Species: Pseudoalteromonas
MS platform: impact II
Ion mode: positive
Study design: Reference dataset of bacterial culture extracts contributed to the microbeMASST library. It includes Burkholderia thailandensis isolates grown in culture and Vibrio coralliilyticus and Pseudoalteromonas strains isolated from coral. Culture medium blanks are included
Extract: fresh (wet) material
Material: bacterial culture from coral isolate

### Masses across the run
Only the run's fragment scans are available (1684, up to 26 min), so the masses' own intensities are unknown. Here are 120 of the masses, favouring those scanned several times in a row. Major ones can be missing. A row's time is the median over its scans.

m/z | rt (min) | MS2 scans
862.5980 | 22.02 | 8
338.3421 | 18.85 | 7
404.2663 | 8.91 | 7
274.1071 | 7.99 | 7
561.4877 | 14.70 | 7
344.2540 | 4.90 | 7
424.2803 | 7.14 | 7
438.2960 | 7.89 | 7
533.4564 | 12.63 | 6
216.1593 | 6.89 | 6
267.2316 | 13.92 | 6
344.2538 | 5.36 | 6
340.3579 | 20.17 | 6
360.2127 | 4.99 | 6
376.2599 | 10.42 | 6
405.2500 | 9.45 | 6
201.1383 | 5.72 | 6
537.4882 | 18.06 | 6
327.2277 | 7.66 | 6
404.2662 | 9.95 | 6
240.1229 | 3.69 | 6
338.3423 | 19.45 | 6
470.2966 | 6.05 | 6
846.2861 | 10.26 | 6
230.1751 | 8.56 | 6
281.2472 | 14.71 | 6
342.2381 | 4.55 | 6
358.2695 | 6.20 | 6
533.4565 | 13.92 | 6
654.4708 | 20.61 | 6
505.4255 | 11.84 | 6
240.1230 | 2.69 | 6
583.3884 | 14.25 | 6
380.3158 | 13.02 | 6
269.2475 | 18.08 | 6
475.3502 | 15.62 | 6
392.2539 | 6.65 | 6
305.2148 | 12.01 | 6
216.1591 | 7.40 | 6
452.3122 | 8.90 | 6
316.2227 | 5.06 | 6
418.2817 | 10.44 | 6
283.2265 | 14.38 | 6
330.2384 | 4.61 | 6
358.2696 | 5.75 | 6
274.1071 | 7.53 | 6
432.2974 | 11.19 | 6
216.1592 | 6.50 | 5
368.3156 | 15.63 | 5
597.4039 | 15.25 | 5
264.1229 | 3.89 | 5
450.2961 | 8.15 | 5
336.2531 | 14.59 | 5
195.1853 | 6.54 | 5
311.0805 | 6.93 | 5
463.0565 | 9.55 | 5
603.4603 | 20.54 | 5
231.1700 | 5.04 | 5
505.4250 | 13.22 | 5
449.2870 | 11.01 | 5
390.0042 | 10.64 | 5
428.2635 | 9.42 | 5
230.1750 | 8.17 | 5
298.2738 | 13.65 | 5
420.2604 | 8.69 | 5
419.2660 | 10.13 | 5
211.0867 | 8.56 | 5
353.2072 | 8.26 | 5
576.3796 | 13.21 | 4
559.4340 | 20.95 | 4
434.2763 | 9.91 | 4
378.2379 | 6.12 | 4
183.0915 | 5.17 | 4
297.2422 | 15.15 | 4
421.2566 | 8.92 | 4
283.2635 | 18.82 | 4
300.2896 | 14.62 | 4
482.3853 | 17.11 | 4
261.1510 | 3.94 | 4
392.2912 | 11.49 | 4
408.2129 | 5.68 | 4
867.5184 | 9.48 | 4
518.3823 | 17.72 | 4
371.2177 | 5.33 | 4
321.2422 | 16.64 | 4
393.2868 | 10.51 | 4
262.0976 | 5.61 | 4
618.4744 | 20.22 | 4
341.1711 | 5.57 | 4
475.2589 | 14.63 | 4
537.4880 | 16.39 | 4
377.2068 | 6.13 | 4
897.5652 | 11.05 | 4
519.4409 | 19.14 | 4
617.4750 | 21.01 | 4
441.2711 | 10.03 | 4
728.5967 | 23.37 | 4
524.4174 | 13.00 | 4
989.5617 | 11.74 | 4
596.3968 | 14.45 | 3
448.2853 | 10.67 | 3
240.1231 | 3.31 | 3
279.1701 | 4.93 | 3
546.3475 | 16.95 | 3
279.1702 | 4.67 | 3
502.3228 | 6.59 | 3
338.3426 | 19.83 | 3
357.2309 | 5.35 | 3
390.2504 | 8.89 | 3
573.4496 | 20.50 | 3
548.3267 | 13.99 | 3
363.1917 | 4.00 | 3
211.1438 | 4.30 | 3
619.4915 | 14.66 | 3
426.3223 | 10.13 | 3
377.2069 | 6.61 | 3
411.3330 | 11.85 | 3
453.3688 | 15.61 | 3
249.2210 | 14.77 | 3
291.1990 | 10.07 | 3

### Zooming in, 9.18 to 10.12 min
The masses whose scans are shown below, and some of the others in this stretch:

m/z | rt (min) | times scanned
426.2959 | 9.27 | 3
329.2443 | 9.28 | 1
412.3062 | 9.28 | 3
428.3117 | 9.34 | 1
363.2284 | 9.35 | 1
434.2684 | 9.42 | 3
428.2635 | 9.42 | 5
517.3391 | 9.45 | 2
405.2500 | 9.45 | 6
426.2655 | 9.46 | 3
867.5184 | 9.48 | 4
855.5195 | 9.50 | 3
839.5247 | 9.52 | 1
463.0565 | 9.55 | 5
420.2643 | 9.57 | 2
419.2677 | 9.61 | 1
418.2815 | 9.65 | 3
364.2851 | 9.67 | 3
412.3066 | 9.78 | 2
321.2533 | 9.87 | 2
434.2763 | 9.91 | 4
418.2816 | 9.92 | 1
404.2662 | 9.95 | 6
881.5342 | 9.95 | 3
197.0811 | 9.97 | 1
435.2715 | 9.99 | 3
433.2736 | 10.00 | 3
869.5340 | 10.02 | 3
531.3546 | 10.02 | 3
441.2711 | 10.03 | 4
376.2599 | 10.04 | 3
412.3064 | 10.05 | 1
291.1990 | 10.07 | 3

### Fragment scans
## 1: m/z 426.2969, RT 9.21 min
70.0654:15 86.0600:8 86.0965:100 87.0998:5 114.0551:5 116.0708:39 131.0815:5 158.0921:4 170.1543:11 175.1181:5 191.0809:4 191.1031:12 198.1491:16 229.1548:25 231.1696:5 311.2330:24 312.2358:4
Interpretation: Likely formula C22H39N3O5 ([M+H]+, ion C22H40N3O5+).
Fragment ions:
311.2330: C17H31N2O3+
231.1696: C11H23N2O3+
229.1548: C11H21N2O3+
198.1491: C11H20NO2+
191.1031: C7H15N2O4+
170.1543: C10H20NO+
158.0921: C6H12N3O2+
131.0815: C5H11N2O2+
116.0708: C5H10NO2+
114.0551: C5H8NO2+
86.0965: C5H12N+
86.0600: C4H8NO+
70.0654: C4H8N+

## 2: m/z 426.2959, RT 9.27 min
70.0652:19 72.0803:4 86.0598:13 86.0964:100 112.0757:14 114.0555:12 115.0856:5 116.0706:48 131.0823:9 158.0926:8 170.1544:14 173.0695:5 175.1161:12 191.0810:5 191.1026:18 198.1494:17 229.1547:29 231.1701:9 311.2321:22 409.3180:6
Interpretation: Likely formula C22H39N3O5 ([M+H]+, ion C22H40N3O5+).
Fragment ions:
311.2321: C17H31N2O3+
231.1701: C11H23N2O3+
229.1547: C11H21N2O3+
198.1494: C11H20NO2+
191.1026: C7H15N2O4+
191.0810: C10H11N2O2+
170.1544: C10H20NO+
158.0926: C6H12N3O2+
131.0823: C5H11N2O2+
116.0706: C5H10NO2+
115.0856: C5H11N2O+
114.0555: C5H8NO2+
112.0757: C6H10NO+
86.0964: C5H12N+
86.0598: C4H8NO+
70.0652: C4H8N+

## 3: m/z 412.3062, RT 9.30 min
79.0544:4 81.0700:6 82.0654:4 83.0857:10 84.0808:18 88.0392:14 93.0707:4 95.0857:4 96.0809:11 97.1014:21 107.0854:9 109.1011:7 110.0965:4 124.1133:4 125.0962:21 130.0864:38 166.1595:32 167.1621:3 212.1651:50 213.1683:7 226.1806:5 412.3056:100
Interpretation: Tentative formulas, best first: C23H42NO5+ 0.88. Assuming C23H42NO5+: assigned product ions: 226.1806 C13H24NO2+, 212.1651 C12H22NO2+, 166.1595 C11H20N+, 130.0864 C6H12NO2+, 125.0962 C8H13O+, 110.0965 C7H12N+, 109.1011 C8H13+, 107.0854 C8H11+, 97.1014 C7H13+, 96.0809 C6H10N+, 95.0857 C7H11+, 93.0707 C7H9+, 88.0392 C3H6NO2+, 84.0808 C5H10N+, 83.0857 C6H11+, 82.0654 C5H8N+, 81.0700 C6H9+, 79.0544 C6H7+.

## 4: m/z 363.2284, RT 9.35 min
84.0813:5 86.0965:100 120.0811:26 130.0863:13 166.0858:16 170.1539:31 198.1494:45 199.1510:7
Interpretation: Tentative formulas, best first: C20H31N2O4+ 0.67. The first would be C20H30N2O4 as [M+H]+. Assuming C20H31N2O4+: fragments: 198.1494 C11H20NO2+, 170.1539 C10H20NO+, 166.0858 C9H12NO2+, 130.0863 C6H12NO2+, 120.0811 C8H10N+, 86.0965 C5H12N+, 84.0813 C5H10N+.

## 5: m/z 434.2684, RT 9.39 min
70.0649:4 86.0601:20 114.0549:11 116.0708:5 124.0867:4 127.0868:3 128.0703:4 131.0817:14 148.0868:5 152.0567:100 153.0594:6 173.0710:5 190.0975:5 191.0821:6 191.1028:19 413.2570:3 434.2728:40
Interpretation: Low-mass fragments fit 131.0817 C5H11N2O2+, 114.0549 C5H8NO2+, 86.0601 C4H8NO+.

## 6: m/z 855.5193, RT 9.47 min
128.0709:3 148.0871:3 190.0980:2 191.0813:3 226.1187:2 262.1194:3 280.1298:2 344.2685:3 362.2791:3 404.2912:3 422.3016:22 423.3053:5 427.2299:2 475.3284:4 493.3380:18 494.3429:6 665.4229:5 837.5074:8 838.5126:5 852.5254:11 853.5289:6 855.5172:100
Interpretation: Precursor loses H2O to 837.5074. Low-mass fragments fit 128.0709 C6H10NO2+.

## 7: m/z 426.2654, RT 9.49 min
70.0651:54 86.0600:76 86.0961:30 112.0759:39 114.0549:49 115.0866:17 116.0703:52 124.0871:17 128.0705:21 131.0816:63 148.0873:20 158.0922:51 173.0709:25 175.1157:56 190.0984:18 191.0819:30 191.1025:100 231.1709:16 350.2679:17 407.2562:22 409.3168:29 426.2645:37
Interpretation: Low-mass fragments fit 158.0922 C6H12N3O2+, 131.0816 C5H11N2O2+, 128.0705 C6H10NO2+, 116.0703 C5H10NO2+, 115.0866 C5H11N2O+, 114.0549 C5H8NO2+, 112.0759 C6H10NO+, 86.0961 C5H12N+, 86.0600 C4H8NO+, 70.0651 C4H8N+. Often a marker: 86.0961 (leucine or isoleucine immonium), 70.0651 (proline immonium); isomers are possible.

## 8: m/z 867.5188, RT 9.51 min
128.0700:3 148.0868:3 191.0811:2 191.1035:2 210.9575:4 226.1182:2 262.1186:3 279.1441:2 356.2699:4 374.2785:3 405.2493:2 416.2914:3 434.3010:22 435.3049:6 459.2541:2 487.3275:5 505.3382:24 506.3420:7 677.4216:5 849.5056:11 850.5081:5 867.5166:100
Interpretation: Precursor loses H2O to 849.5056. Low-mass fragments fit 148.0868 C8H10N3+.

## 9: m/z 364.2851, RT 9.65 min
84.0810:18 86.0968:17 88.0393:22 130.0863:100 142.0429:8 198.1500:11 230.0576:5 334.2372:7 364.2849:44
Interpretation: The ion is C22H38NO3+.
Fragment ions:
364.2849: C22H38NO3+ (precursor)
334.2372: C20H32NO3+ loss of C2H6
130.0863: C6H12NO2+
88.0393: C3H6NO2+
86.0968: C5H12N+
84.0810: C5H10N+

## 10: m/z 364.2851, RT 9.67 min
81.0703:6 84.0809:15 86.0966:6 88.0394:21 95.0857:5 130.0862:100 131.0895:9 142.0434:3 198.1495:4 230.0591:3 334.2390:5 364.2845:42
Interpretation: The ion is C22H38NO3+.
Fragment ions:
364.2845: C22H38NO3+ (precursor)
334.2390: C20H32NO3+ loss of C2H6
130.0862: C6H12NO2+
95.0857: C7H11+
88.0394: C3H6NO2+
86.0966: C5H12N+
84.0809: C5H10N+
81.0703: C6H9+

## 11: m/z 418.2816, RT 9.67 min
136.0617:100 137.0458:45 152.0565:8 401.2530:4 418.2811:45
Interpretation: Likely formula C22H35N5O3 ([M+H]+, ion C22H36N5O3+).
Chance of each structure for C22H35N5O3 [M+H]+:
16% O=C(O)CCCCCCCCCCCCCCCC(=O)Nc1ncnc2nc[nH]c12 (in silico)
7% CCCCCCCCCCCC(=O)Nc1ncnc2c1ncn2C1CCC(CO)O1
77% none of these
Fragment ions:
418.2811: C22H36N5O3+ (precursor)
152.0565: C5H6N5O+
137.0458: C5H5N4O+
136.0617: C5H6N5+

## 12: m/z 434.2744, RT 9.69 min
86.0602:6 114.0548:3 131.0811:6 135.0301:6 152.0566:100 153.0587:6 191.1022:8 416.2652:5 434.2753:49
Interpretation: Likely formula C22H35N5O4 ([M+H]+, ion C22H36N5O4+).
Chance of each structure for C22H35N5O4 [M+H]+:
20% O=C(O)CCCCCCCCCCCCCCCC(=O)Nc1nc2[nH]cnc2c(=O)[nH]1 (in silico)
80% none of these
Fragment ions:
434.2753: C22H36N5O4+ (precursor)
416.2652: C22H34N5O3+ loss of H2O
191.1022: C7H15N2O4+
152.0566: C5H6N5O+
135.0301: C5H3N4O+
131.0811: C5H11N2O2+
86.0602: C4H8NO+

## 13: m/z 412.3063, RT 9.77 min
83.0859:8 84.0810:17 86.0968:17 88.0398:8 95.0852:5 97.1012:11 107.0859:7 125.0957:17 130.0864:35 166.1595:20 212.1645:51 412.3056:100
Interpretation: Ion C23H42NO5+; neutral C23H41NO5, RDBE 4; structure open.
Fragment ions:
412.3056: C23H42NO5+ (precursor)
212.1645: C12H22NO2+
166.1595: C11H20N+
130.0864: C6H12NO2+
125.0957: C8H13O+
107.0859: C8H11+
97.1012: C7H13+
95.0852: C7H11+
88.0398: C3H6NO2+
86.0968: C5H12N+
84.0810: C5H10N+
83.0859: C6H11+

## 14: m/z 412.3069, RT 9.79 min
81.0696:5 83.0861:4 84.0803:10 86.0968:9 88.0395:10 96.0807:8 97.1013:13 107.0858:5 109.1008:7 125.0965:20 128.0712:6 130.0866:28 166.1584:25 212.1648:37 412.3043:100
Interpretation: Tentative formulas, best first: C23H42NO5+ 0.57. Assuming C23H42NO5+: peaks explained: 212.1648 C12H22NO2+, 166.1584 C11H20N+, 130.0866 C6H12NO2+, 128.0712 C6H10NO2+, 125.0965 C8H13O+, 109.1008 C8H13+, 107.0858 C8H11+, 97.1013 C7H13+, 96.0807 C6H10N+, 88.0395 C3H6NO2+, 86.0968 C5H12N+, 84.0803 C5H10N+, 83.0861 C6H11+, 81.0696 C6H9+.

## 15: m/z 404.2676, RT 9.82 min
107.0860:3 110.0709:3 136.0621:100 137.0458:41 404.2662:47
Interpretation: Likely formula C21H33N5O3 ([M+H]+, ion C21H34N5O3+). Class: Imidazopyrimidines.
Chance of each structure for C21H33N5O3 [M+H]+:
20% O=C(O)CCCCCCCCCCCCCCC(=O)Nc1ncnc2nc[nH]c12 (in silico)
80% none of these
Fragment ions:
404.2662: C21H34N5O3+ (precursor)
137.0458: C5H5N4O+
136.0621: C5H6N5+

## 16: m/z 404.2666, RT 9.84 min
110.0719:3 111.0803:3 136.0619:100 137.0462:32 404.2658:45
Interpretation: Likely formula C21H33N5O3 ([M+H]+, ion C21H34N5O3+). Class: Imidazopyrimidines. A better scan would help confirm this.
Chance of each structure for C21H33N5O3 [M+H]+:
18% O=C(O)CCCCCCCCCCCCCCC(=O)Nc1ncnc2nc[nH]c12 (in silico)
82% none of these
Fragment ions:
404.2658: C21H34N5O3+ (precursor)
137.0462: C5H5N4O+
136.0619: C5H6N5+

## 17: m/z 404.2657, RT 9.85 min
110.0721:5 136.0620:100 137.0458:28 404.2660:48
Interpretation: Likely formula C21H33N5O3 ([M+H]+, ion C21H34N5O3+). Class: Imidazopyrimidines. A better scan would help confirm this.
Chance of each structure for C21H33N5O3 [M+H]+:
18% O=C(O)CCCCCCCCCCCCCCC(=O)Nc1ncnc2nc[nH]c12 (in silico)
82% none of these
Fragment ions:
404.2660: C21H34N5O3+ (precursor)
137.0458: C5H5N4O+
136.0620: C5H6N5+
110.0721: C5H8N3+

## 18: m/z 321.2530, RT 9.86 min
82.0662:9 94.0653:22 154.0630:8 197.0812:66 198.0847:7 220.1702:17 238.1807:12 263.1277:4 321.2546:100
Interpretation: Best ion formula, uncertain: C19H33N2O2+. A better scan would help confirm this.

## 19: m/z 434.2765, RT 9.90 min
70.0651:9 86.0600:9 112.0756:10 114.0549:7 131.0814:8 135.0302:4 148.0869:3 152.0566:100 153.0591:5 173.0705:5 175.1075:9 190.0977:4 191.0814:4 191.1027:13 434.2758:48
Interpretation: Best ion formula, uncertain: C22H36N5O4+. A better scan would help confirm this.
Chance of each structure for C22H35N5O4 [M+H]+:
12% O=C(O)CCCCCCCCCCCCCCCC(=O)Nc1nc2[nH]cnc2c(=O)[nH]1 (in silico)
88% none of these
Fragment ions:
434.2758: C22H36N5O4+ (precursor)
191.1027: C7H15N2O4+
191.0814: C10H11N2O2+
175.1075: C7H15N2O3+
173.0705: C10H9N2O+
152.0566: C5H6N5O+
135.0302: C5H3N4O+
131.0814: C5H11N2O2+
114.0549: C5H8NO2+
112.0756: C6H10NO+
86.0600: C4H8NO+
70.0651: C4H8N+

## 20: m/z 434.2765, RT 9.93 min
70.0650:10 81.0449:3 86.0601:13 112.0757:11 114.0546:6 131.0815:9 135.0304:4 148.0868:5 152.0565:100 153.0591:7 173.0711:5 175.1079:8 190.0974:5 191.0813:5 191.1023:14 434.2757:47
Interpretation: Best ion formula, uncertain: C22H36N5O4+. A better scan would help confirm this.
Chance of each structure for C22H35N5O4 [M+H]+:
12% O=C(O)CCCCCCCCCCCCCCCC(=O)Nc1nc2[nH]cnc2c(=O)[nH]1 (in silico)
88% none of these
Fragment ions:
434.2757: C22H36N5O4+ (precursor)
191.1023: C7H15N2O4+
191.0813: C10H11N2O2+
190.0974: C10H12N3O+
175.1079: C7H15N2O3+
173.0711: C10H9N2O+
152.0565: C5H6N5O+
148.0868: C8H10N3+
135.0304: C5H3N4O+
131.0815: C5H11N2O2+
114.0546: C5H8NO2+
112.0757: C6H10NO+
86.0601: C4H8NO+
70.0650: C4H8N+

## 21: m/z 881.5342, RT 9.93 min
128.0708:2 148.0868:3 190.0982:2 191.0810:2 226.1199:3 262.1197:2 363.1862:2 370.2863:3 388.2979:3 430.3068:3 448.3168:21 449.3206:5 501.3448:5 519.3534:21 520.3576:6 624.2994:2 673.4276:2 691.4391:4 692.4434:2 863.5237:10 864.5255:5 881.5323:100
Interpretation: Precursor loses H2O to 863.5237. Low-mass fragments fit 148.0868 C8H10N3+, 128.0708 C6H10NO2+.

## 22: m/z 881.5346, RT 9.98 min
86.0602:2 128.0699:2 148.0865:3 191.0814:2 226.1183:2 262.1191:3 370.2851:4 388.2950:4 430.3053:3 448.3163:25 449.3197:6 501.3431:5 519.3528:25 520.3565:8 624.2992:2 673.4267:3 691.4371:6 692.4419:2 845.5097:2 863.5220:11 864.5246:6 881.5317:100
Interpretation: Precursor loses H2O to 863.5220. Low-mass fragments fit 148.0865 C8H10N3+, 86.0602 C4H8NO+.

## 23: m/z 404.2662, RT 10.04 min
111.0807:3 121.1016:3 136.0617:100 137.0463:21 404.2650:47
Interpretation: Likely formula C21H33N5O3 ([M+H]+, ion C21H34N5O3+). Class: Imidazopyrimidines.
Chance of each structure for C21H33N5O3 [M+H]+:
20% O=C(O)CCCCCCCCCCCCCCC(=O)Nc1ncnc2nc[nH]c12 (in silico)
80% none of these
Fragment ions:
404.2650: C21H34N5O3+ (precursor)
137.0463: C5H5N4O+
136.0617: C5H6N5+

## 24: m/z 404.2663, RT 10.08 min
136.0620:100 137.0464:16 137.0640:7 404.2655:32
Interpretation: Likely formula C21H33N5O3 ([M+H]+, ion C21H34N5O3+). Class: Imidazopyrimidines.
Chance of each structure for C21H33N5O3 [M+H]+:
20% O=C(O)CCCCCCCCCCCCCCC(=O)Nc1ncnc2nc[nH]c12 (in silico)
80% none of these
Fragment ions:
404.2655: C21H34N5O3+ (precursor)
137.0464: C5H5N4O+
136.0620: C5H6N5+

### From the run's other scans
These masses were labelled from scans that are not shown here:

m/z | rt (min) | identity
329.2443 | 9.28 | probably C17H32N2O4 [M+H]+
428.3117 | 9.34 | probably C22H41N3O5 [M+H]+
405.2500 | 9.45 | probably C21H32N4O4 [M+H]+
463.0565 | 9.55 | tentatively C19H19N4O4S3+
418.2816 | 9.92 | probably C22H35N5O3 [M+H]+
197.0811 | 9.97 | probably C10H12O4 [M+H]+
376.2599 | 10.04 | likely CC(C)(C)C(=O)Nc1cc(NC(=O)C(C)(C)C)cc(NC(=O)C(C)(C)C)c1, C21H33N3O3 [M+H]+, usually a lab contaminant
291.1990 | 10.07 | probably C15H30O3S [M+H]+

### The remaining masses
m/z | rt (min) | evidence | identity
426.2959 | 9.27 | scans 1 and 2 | probably C22H39N3O5 [M+H]+
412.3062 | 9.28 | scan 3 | unassigned
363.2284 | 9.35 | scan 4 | unassigned
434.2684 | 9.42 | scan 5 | unassigned
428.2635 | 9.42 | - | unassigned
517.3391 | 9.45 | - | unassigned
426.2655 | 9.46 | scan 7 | unassigned
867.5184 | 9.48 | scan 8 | unassigned
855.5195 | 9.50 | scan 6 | unassigned
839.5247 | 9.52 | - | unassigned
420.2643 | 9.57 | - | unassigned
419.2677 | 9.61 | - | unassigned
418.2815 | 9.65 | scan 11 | probably C22H35N5O3 [M+H]+
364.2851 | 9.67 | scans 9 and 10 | C22H38NO3+
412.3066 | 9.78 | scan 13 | C23H42NO5+
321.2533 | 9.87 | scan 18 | tentatively C19H33N2O2+
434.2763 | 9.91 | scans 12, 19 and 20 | probably C22H35N5O4 [M+H]+
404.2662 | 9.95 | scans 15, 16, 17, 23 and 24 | probably C21H33N5O3 [M+H]+
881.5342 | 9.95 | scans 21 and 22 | unassigned
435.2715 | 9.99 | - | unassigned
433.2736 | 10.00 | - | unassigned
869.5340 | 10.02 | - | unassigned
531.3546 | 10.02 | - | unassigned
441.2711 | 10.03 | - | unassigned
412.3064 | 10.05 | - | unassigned